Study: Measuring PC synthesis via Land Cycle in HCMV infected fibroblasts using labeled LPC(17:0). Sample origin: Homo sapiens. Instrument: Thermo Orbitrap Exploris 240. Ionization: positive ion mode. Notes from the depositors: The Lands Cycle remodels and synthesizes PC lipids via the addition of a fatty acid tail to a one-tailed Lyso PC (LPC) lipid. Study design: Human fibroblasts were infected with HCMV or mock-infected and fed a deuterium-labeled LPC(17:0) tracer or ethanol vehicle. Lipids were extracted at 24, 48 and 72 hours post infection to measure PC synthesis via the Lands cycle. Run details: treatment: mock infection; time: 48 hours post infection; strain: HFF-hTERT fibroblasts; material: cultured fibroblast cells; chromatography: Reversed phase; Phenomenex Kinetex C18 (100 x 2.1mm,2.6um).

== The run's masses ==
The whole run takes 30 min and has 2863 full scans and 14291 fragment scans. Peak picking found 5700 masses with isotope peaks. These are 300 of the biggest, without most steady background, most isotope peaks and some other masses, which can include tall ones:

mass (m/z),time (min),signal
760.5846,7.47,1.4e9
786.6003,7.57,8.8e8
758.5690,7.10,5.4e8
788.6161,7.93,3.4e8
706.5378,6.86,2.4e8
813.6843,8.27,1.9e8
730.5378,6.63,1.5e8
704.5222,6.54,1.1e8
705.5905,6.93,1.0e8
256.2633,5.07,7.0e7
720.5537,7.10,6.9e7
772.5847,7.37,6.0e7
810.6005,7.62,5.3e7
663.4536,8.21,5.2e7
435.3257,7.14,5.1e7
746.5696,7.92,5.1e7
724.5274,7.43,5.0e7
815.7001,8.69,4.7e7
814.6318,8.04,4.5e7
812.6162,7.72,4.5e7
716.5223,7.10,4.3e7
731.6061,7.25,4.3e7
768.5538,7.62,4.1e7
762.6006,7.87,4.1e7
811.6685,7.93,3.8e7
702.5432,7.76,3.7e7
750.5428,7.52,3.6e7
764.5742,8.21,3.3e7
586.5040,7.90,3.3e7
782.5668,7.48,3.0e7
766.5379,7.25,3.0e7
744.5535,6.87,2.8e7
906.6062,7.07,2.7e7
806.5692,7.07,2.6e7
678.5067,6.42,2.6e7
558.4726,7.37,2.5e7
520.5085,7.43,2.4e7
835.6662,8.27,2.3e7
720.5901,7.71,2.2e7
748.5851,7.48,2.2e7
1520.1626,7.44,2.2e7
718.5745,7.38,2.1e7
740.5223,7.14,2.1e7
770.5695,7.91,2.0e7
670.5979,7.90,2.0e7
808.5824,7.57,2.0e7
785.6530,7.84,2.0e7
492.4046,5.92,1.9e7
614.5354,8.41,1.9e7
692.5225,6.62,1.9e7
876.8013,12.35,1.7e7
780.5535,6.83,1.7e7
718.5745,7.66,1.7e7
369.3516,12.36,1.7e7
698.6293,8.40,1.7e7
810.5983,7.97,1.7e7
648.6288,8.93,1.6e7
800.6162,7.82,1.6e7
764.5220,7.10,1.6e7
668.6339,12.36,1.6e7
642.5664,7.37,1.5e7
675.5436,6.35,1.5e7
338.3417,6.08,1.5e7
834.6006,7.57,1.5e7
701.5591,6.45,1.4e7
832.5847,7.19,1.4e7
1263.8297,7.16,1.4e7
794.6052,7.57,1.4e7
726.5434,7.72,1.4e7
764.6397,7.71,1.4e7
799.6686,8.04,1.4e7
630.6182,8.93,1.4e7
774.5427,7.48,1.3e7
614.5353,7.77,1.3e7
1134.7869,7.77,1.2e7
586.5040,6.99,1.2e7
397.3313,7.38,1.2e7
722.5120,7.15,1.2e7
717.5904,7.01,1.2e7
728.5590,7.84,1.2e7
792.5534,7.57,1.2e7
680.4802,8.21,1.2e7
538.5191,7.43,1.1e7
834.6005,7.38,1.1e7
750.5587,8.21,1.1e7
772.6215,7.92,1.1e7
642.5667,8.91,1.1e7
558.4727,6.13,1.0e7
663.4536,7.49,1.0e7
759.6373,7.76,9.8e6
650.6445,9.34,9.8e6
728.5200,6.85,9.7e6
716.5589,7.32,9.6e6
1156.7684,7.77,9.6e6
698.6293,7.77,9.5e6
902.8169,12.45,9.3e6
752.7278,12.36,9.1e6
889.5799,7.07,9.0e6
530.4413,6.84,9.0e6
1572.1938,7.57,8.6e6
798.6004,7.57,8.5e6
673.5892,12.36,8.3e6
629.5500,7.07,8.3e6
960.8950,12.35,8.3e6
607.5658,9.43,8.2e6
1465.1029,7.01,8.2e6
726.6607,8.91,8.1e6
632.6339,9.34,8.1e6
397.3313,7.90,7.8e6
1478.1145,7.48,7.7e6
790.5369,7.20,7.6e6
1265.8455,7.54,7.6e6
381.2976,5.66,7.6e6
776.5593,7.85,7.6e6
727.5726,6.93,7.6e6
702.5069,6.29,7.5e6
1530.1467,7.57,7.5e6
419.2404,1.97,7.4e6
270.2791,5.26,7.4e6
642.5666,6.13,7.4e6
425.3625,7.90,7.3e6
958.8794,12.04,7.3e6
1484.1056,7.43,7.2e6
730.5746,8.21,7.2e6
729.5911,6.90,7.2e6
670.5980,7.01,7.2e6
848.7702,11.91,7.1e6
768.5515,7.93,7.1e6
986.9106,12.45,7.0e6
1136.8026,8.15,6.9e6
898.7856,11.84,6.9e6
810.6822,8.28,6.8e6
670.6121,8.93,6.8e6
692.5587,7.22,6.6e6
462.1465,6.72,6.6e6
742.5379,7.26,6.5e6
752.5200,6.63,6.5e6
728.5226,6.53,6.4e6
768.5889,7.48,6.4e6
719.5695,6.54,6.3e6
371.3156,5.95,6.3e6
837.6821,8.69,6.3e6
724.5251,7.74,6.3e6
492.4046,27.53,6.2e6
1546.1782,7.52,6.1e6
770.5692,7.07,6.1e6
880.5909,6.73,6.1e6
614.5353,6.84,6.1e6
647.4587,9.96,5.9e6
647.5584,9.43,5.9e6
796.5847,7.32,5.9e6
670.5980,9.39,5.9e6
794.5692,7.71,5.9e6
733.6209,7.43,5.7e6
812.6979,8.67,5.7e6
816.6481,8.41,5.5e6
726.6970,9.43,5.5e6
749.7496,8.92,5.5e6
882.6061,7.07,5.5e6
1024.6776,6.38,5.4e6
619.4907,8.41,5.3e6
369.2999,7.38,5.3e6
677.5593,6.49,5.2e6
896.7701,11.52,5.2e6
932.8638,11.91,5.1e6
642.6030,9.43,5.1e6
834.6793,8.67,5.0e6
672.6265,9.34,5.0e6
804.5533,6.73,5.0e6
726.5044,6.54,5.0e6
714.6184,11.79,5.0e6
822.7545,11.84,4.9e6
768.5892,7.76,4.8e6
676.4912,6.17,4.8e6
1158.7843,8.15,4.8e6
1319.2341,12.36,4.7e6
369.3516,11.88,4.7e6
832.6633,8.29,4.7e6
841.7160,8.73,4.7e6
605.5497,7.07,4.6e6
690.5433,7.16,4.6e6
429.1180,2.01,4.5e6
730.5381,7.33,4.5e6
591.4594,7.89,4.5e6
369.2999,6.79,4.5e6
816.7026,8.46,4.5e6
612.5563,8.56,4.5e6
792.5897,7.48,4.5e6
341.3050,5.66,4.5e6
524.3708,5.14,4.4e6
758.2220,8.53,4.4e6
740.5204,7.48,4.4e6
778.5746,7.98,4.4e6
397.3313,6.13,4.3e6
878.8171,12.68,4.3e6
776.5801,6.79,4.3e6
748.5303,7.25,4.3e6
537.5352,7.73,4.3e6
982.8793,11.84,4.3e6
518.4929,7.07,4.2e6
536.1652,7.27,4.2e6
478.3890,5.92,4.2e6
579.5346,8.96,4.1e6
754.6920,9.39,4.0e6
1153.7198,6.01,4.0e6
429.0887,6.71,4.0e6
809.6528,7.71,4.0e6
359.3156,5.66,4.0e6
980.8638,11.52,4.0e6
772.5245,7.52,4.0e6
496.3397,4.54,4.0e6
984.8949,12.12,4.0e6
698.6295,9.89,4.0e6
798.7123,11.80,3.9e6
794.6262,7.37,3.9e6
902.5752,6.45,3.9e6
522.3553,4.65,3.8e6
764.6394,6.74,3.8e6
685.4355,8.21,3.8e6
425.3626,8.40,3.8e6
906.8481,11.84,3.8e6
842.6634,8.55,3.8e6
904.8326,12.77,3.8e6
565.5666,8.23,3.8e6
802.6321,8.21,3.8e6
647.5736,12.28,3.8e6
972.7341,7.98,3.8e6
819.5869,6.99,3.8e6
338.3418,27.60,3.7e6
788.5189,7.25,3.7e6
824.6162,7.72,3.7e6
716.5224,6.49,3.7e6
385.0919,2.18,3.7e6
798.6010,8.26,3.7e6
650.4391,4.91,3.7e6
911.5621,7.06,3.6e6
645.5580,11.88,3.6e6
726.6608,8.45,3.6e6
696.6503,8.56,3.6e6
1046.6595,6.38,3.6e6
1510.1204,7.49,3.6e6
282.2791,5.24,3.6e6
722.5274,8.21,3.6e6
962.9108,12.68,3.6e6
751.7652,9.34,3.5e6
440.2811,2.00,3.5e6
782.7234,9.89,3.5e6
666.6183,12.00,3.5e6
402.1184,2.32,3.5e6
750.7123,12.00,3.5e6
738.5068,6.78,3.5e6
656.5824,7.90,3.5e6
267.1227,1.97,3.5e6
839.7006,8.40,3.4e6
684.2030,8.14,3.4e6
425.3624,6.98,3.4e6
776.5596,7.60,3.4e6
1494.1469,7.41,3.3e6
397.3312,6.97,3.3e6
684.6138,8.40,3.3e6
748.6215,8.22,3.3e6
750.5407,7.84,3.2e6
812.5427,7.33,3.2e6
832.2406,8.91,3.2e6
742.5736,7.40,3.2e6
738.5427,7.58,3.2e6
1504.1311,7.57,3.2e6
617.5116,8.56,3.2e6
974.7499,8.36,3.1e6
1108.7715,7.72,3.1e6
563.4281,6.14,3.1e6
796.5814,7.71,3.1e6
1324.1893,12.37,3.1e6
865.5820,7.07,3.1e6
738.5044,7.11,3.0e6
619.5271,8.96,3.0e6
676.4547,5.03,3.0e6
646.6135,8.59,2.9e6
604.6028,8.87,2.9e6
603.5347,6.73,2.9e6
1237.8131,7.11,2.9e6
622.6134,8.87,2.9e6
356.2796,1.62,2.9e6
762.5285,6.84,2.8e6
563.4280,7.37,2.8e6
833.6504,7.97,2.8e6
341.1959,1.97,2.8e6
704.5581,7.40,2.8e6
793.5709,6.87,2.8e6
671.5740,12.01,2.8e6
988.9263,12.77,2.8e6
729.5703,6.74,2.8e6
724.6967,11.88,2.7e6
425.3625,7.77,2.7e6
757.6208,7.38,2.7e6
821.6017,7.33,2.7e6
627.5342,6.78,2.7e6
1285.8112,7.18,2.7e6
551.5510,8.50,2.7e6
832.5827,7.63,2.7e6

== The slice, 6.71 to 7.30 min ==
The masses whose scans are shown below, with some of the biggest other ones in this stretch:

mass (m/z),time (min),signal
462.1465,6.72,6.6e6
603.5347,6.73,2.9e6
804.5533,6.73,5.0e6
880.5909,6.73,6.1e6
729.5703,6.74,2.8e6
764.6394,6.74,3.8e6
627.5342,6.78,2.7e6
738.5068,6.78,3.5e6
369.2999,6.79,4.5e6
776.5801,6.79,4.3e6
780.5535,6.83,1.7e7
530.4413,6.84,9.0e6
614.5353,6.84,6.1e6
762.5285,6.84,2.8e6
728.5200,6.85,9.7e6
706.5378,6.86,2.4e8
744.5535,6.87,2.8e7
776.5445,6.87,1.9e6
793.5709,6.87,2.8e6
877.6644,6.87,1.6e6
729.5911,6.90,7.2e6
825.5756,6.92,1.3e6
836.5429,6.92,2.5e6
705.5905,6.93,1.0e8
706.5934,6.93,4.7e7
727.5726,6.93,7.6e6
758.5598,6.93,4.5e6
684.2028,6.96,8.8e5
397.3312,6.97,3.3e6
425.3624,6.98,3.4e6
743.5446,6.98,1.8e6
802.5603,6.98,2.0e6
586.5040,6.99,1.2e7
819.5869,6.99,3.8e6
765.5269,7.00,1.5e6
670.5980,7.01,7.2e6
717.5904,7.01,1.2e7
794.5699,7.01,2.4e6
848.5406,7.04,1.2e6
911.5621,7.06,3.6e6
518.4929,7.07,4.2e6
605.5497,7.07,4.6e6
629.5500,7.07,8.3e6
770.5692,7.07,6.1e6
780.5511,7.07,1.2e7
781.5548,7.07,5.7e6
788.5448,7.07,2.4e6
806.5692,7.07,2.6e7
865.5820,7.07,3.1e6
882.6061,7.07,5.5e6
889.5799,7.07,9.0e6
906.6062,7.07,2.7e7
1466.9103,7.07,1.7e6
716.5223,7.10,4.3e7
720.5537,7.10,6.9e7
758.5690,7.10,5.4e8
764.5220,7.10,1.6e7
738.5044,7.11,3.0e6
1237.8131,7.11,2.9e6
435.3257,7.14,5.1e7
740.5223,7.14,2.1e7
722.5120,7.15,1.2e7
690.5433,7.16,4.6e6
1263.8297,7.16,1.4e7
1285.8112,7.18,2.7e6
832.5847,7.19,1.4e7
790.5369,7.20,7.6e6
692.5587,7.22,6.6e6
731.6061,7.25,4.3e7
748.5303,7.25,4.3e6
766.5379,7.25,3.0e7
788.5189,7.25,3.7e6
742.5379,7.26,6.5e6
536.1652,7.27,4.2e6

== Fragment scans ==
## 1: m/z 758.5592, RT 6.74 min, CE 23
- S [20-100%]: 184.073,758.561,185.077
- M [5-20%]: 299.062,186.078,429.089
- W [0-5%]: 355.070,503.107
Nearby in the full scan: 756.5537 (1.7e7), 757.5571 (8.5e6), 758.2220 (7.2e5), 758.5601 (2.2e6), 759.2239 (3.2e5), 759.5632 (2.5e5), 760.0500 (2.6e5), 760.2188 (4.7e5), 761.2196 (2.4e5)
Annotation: Likely the lipid PC 34:3 (C42H78NO8P, [M+H]+). What was isolated is the M+2 isotope of that ion. Estimated probability 0.87.

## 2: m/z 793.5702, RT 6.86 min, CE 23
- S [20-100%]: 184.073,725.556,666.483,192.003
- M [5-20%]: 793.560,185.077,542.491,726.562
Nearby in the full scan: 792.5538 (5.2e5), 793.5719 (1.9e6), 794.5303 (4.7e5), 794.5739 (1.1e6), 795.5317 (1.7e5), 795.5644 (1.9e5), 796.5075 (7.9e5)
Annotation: Tentatively the lipid PS 35:1 (C41H78NO10P, [M+NH4]+). Another ion of the same compound would help confirm this. Estimated probability 0.69.
Peak formulas, by exact mass: 184.073: C5H15NO4P+

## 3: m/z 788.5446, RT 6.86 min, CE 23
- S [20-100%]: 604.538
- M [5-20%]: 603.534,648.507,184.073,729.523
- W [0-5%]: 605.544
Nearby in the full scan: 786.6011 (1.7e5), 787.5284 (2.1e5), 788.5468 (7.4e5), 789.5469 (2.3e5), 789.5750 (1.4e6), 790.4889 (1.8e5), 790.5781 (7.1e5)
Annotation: Ion formula C42H79NO10P+; adduct and structure open.

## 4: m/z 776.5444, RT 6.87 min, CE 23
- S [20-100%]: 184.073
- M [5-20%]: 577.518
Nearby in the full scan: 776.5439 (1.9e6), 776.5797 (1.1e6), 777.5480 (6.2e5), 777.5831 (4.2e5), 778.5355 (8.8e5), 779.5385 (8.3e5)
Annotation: Appears at about the same time as scan 2, and together they fit one molecule, C41H78NO10P, as [M+NH4]+ there and [M+H]+ here. Tentatively the lipid PS 35:1 (C41H78NO10P, [M+H]+). Estimated probability 0.54.
Peak formulas, by exact mass: 184.073: C5H15NO4P+; 577.518: C37H69O4+

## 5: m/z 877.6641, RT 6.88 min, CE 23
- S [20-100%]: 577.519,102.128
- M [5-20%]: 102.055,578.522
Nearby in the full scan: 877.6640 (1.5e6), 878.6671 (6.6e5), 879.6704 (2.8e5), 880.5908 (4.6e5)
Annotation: Unknown.

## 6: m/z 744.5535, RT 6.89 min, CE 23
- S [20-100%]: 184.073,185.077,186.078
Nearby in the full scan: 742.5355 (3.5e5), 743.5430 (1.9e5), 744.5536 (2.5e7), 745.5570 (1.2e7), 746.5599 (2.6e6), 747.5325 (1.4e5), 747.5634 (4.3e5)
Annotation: Ion formula probably C41H79NO8P+. Estimated probability 0.84. Likely class: Glycerophospholipids. This scan alone may not settle the call.
Peak formulas, by exact mass: 184.073: C5H15NO4P+

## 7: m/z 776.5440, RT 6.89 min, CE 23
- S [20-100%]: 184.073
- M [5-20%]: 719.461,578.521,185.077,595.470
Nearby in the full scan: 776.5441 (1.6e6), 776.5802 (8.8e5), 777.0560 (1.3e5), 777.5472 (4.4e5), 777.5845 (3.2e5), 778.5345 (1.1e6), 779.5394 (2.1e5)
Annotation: Appears at about the same time as scan 2, and the two masses fit one molecule, C41H78NO10P, as [M+NH4]+ there and [M+H]+ here. Tentatively the lipid PS 35:1 (C41H78NO10P, [M+H]+). Estimated probability 0.66.
Peak formulas, by exact mass: 184.073: C5H15NO4P+; 595.470: C32H68O7P+

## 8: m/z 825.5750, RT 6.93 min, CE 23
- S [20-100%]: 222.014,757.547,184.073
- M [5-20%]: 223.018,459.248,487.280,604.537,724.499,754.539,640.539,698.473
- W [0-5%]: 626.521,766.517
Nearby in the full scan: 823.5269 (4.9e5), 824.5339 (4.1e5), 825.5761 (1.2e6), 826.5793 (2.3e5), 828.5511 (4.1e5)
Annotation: Ion formula probably C45H82N2O9P+.
Peak formulas, by exact mass: 184.073: C5H15NO4P+; 459.248: C18H40N2O9P+; 754.539: C42H77NO8P+; 757.547: C41H78N2O8P+

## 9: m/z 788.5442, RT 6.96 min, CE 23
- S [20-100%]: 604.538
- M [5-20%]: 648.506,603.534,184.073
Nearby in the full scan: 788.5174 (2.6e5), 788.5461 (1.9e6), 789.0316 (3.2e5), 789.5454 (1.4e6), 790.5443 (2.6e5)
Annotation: Ion formula C42H79NO10P+; adduct and structure open.

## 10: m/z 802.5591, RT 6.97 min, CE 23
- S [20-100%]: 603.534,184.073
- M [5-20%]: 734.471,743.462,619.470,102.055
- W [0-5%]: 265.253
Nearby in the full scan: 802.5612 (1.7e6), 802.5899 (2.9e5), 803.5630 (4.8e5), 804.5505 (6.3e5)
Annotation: C43H81NO10P+; most likely C43H80NO10P as [M+H]+. No structure assigned. Estimated probability 0.84.
Peak formulas, by exact mass: 102.055: C4H8NO2+; 184.073: C5H15NO4P+; 265.253: C18H33O+; 603.534: C39H71O4+; 619.470: C34H68O7P+
Structure candidates for C43H80NO10P [M+H]+, most likely first: CCCCCCCCC=CCCCCCCCC(=O)OCC(COP(=O)(O)OCCNCC(=O)O)OC(=O)CCCCCCCC=CCCCCCCCC (in silico), p=5%; CCCCCCCCC=CCCCCCCCC(=O)OCC(COP(=O)(O)OCC(N)C(=O)OC)OC(=O)CCCCCCCC=CCCCCCCCC, p=5%; CCCCCCCCC=CCCCCCCCC(=O)OCC(COP(=O)(O)OC(C)C(N)C(=O)O)OC(=O)CCCCCCCC=CCCCCCCCC, p=4%; not listed, p=86%

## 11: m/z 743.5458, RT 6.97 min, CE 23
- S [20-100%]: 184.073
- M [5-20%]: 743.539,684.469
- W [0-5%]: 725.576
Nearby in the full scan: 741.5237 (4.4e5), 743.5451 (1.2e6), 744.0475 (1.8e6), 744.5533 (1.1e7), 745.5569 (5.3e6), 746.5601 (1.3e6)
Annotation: Reads as multiply charged ion. Another ion of the same compound would help confirm this. Estimated probability 0.90. The spectrum may be mixed.

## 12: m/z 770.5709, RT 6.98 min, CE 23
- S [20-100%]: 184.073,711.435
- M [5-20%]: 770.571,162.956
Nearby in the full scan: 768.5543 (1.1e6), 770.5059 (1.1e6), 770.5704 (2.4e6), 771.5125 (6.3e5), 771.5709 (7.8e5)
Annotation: Ion formula probably C43H81NO8P+. Estimated probability 0.81.
Peak formulas, by exact mass: 184.073: C5H15NO4P+; 770.571: precursor

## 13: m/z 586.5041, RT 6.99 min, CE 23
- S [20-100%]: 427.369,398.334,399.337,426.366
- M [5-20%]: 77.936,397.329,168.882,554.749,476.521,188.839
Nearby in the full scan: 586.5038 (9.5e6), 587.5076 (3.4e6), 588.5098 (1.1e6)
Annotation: Ion formula probably C34H68NO6+.

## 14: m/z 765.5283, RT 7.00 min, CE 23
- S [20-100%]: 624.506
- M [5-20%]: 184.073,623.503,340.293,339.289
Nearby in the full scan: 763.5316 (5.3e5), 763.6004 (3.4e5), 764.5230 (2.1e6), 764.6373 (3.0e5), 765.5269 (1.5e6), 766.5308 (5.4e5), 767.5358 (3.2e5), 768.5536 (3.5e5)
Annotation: Ion formula C43H75NO8P+; adduct and structure open. What was isolated is the M+1 isotope of that ion.

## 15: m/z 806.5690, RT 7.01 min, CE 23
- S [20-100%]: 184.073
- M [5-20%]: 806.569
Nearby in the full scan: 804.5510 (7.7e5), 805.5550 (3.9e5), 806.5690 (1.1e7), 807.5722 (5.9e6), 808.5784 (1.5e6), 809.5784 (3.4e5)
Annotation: C46H81NO8P+; most likely C46H80NO8P as [M+H]+. No structure assigned. This scan alone may not settle the call. Estimated probability 0.82.
Peak formulas, by exact mass: 184.073: C5H15NO4P+; 806.569: precursor

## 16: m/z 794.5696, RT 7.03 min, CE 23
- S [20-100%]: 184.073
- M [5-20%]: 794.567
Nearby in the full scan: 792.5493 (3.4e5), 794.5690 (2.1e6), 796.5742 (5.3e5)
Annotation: C45H81NO8P+; most likely C45H80NO8P as [M+H]+. No structure assigned. This scan alone may not settle the call. Estimated probability 0.93.
Peak formulas, by exact mass: 184.073: C5H15NO4P+; 794.567: precursor

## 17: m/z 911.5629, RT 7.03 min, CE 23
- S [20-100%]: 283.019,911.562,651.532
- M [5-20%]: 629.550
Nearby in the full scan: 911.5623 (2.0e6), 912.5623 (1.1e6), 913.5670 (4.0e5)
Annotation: [M+Na]+ of PI 38:3, C47H85O13P. Estimated probability 0.96.
Peak formulas, by exact mass: 283.019: C6H13NaO9P+; 629.550: C41H73O4+; 911.562: precursor

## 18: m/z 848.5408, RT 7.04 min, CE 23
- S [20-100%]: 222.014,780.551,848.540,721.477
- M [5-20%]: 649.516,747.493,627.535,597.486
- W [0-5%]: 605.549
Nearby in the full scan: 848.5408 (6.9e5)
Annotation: Ion formula C45H80NNaO10P+; adduct and structure open. Another ion of the same compound would help confirm this. Estimated probability 0.97.
Peak formulas, by exact mass: 222.014: C4H10NNaO6P+; 627.535: C41H71O4+; 721.477: C39H71NaO8P+; 747.493: C41H73NaO8P+; 848.540: precursor

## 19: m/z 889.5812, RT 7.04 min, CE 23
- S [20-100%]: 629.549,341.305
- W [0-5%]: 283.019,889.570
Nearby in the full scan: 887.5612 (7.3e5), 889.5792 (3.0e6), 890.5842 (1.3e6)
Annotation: Appears at about the same time as scan 17, and the two masses fit one molecule, C47H85O13P, as [M+Na]+ there and [M+H]+ here. Tentatively the lipid PI 38:3 (C47H85O13P, [M+H]+). Estimated probability 0.64.
Peak formulas, by exact mass: 341.305: C21H41O3+; 629.549: C41H73O4+; 889.570: precursor

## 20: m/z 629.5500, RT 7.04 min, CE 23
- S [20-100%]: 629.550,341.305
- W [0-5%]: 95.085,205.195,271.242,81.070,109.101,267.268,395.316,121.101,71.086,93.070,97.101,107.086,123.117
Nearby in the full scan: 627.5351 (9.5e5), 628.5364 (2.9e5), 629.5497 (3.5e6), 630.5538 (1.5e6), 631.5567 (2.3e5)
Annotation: Ion formula probably C41H73O4+. Estimated probability 0.74.
Peak formulas, by exact mass: 71.086: C5H11+; 81.070: C6H9+; 93.070: C7H9+; 95.085: C7H11+; 97.101: C7H13+; 107.086: C8H11+; 109.101: C8H13+; 121.101: C9H13+; 123.117: C9H15+; 205.195: C15H25+; 267.268: C18H35O+; 271.242: C20H31+; 341.305: C21H41O3+; 395.316: C24H43O4+; 629.550: precursor

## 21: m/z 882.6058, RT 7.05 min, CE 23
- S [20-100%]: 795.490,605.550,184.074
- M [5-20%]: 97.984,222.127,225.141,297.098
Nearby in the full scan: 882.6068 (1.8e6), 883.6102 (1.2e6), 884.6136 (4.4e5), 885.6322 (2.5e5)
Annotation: Ion formula probably C45H89NO13P+. This scan alone may not settle the call. Estimated probability 0.82.
Peak formulas, by exact mass: 184.074: C5H15NO4P+; 222.127: C16H16N+; 297.098: C17H15NO4+•; 605.550: C39H73O4+

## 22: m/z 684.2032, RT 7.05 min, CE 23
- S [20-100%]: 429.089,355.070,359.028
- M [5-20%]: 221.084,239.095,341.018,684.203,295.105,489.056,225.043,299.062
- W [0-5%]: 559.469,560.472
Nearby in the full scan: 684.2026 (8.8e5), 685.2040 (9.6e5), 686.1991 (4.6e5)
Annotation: Reads as siloxane background ion. Estimated probability 0.95.

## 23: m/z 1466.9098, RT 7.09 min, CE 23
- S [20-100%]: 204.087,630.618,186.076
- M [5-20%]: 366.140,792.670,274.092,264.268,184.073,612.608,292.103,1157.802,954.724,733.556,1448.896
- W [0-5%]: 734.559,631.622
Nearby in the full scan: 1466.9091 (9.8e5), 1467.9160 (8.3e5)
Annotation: C73H132N3O26+; most likely C73H131N3O26 as [M+H]+. No structure assigned. Estimated probability 0.96.
Peak formulas, by exact mass: 186.076: C8H12NO4+; 204.087: C8H14NO5+; 264.268: C18H34N+; 274.092: C11H16NO7+; 292.103: C11H18NO8+; 366.140: C14H24NO10+; 954.724: C54H100NO12+; 1157.802: C62H113N2O17+; 1448.896: C73H130N3O25+

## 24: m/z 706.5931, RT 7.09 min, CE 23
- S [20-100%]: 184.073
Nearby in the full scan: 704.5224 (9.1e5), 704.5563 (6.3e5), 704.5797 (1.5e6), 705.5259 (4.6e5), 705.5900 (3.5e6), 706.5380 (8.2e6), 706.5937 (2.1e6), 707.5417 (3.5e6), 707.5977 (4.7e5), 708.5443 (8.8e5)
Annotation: [M+H]+ of SM 34:0;O2, C39H81N2O6P. What was isolated is the M+1 isotope of that ion. Estimated probability 0.91. The spectrum may be mixed.

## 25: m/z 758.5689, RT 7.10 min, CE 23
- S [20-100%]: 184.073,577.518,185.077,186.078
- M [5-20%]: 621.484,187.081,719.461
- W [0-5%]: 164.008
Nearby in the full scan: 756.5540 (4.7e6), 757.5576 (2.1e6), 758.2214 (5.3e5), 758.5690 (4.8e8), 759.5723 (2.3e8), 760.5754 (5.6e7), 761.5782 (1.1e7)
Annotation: PC 34:2, C42H80NO8P, [M+H]+; phosphatidylcholine by its class-specific fragments.
Peak formulas, by exact mass: 184.073: C5H15NO4P+; 577.518: C37H69O4+; 621.484: C34H70O7P+

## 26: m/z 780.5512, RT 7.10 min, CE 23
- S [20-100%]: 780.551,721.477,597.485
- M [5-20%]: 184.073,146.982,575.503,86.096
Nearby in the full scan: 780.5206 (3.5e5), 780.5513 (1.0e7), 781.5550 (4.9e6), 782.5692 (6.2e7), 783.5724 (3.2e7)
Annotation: Comes out with scan 25, and the two masses fit one molecule, C42H80NO8P, as [M+H]+ there and [M+Na]+ here. That would make the ion C42H80NNaO8P+.
Peak formulas, by exact mass: 86.096: C5H12N+; 146.982: C2H5NaO4P+; 575.503: C37H67O4+; 721.477: C39H71NaO8P+; 780.551: precursor

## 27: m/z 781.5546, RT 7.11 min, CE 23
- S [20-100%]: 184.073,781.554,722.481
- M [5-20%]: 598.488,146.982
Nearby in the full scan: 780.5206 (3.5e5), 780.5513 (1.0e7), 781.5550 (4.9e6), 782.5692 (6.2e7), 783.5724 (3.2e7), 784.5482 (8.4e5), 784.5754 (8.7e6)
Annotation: Tentatively the lipid PC 36:5 (C44H78NO8P, [M+H]+). What was isolated is the M+1 isotope of that ion. Estimated probability 0.66.

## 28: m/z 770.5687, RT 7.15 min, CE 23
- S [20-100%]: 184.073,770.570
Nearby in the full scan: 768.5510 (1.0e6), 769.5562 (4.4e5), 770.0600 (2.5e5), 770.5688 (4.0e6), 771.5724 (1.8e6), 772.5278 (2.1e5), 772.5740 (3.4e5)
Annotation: Ion formula probably C43H81NO8P+.
Peak formulas, by exact mass: 184.073: C5H15NO4P+; 770.570: precursor

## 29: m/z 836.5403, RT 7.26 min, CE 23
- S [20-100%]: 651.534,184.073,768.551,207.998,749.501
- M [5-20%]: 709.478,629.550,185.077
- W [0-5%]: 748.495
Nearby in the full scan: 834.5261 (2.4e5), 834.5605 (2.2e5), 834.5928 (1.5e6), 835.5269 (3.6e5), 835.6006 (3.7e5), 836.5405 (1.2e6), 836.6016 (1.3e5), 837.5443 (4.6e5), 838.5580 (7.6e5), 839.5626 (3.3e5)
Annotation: C46H79NO10P+; most likely C46H78NO10P as [M+H]+. No structure assigned. Estimated probability 0.94. Likely class: Glycerophospholipids.
Peak formulas, by exact mass: 184.073: C5H15NO4P+; 629.550: C41H73O4+; 749.501: C42H72NO8P+•

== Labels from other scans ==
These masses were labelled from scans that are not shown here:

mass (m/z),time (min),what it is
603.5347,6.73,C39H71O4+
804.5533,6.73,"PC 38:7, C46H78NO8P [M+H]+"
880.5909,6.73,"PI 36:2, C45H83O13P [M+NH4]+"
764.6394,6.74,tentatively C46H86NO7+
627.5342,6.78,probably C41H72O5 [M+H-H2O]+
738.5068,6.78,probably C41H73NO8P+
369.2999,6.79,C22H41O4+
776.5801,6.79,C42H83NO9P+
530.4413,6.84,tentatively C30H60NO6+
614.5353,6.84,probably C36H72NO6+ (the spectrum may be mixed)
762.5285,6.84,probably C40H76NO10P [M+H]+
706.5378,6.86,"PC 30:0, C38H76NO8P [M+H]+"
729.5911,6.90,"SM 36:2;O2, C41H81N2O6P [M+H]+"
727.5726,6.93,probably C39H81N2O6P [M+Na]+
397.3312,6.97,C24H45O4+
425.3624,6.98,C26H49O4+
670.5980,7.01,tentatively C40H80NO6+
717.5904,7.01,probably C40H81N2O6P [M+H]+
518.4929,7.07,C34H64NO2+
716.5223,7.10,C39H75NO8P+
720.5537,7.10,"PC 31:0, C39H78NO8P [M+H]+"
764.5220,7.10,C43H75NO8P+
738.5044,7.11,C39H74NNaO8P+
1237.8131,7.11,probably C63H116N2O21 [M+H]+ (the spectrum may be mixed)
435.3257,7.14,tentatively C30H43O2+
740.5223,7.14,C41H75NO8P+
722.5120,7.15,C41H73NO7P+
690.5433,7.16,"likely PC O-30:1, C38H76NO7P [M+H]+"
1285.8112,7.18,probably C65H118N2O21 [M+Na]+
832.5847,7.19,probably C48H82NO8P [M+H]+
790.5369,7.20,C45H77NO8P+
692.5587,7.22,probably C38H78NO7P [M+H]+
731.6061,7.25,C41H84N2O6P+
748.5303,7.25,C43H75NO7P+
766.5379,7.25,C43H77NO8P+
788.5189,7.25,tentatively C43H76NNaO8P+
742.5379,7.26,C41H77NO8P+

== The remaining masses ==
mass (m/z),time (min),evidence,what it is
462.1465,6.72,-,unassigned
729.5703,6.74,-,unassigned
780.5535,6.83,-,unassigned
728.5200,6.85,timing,probably [M+Na]+ of the molecule that gives 706.5378 (PC 30:0)
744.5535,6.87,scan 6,tentatively C41H79NO8P+
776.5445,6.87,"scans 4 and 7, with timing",probably [M+H]+ of the molecule that gives 793.5709 (tentatively PS 35:1)
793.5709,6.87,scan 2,"tentatively PS 35:1, C41H78NO10P [M+NH4]+"
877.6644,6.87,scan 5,unassigned
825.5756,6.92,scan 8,tentatively C45H82N2O9P+
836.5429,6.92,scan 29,probably C46H78NO10P [M+H]+
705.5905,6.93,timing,probably [M+H]+ of the molecule that gives 727.5726 (C39H81N2O6P)
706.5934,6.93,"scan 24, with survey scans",probably an isotope peak of 705.5905
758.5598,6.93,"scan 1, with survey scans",probably an isotope peak of 756.5536
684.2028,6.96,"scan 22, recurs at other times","probably a siloxane background ion (perhaps background, or a peak's tail)"
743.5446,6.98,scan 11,probably a multiply charged ion
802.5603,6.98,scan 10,probably C43H80NO10P [M+H]+
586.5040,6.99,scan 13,tentatively C34H68NO6+
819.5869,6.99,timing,probably [M+NH4]+ of the molecule that gives 802.5603 (C43H80NO10P)
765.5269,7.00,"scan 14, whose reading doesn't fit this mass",unassigned
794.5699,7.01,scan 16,probably C45H80NO8P [M+H]+
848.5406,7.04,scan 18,probably C45H80NNaO10P+
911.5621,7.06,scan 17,"PI 38:3, C47H85O13P [M+Na]+"
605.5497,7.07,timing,probably an in-source fragment of the molecule that gives 882.6061 (tentatively C45H89NO13P+)
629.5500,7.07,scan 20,tentatively C41H73O4+
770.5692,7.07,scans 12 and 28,tentatively C43H81NO8P+
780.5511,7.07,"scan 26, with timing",probably [M+Na]+ of the molecule that gives 758.5690 (PC 34:2)
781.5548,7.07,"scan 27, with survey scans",probably an isotope peak of 780.5511
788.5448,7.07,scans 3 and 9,probably C42H79NO10P+
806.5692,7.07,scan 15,probably C46H80NO8P [M+H]+
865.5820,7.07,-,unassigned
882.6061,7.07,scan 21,tentatively C45H89NO13P+
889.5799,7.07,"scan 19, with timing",probably [M+H]+ of the molecule that gives 911.5621 (PI 38:3)
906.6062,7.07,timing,probably [M+NH4]+ of the molecule that gives 911.5621 (PI 38:3)
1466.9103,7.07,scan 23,probably C73H131N3O26 [M+H]+
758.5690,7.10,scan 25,"PC 34:2, C42H80NO8P [M+H]+"
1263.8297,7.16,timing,probably [M+H]+ of the molecule that gives 1285.8112 (C65H118N2O21)
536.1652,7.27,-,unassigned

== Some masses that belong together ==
- At 6.86 min, 2 masses probably come from one molecule, PC 30:0 (C38H76NO8P): 706.5378 [M+H]+ and 728.5200 [M+Na]+.
- At 6.87 min, 2 masses probably come from one molecule, tentatively PS 35:1 (C41H78NO10P): 793.5709 [M+NH4]+ and 776.5445 [M+H]+.
- At 6.93 min, 2 masses probably come from one molecule, C39H81N2O6P: 727.5726 [M+Na]+ and 705.5905 [M+H]+.
- At 6.98 min, 2 masses probably come from one molecule, C43H80NO10P: 802.5603 [M+H]+ and 819.5869 [M+NH4]+.
- At 7.06 min, 3 masses probably come from one molecule, PI 38:3 (C47H85O13P): 911.5621 [M+Na]+, 889.5799 [M+H]+ and 906.6062 [M+NH4]+.
- At 7.10 min, 2 masses probably come from one molecule, PC 34:2 (C42H80NO8P): 758.5690 [M+H]+ and 780.5511 [M+Na]+.
- At 7.18 min, 2 masses probably come from one molecule, C65H118N2O21: 1285.8112 [M+Na]+ and 1263.8297 [M+H]+.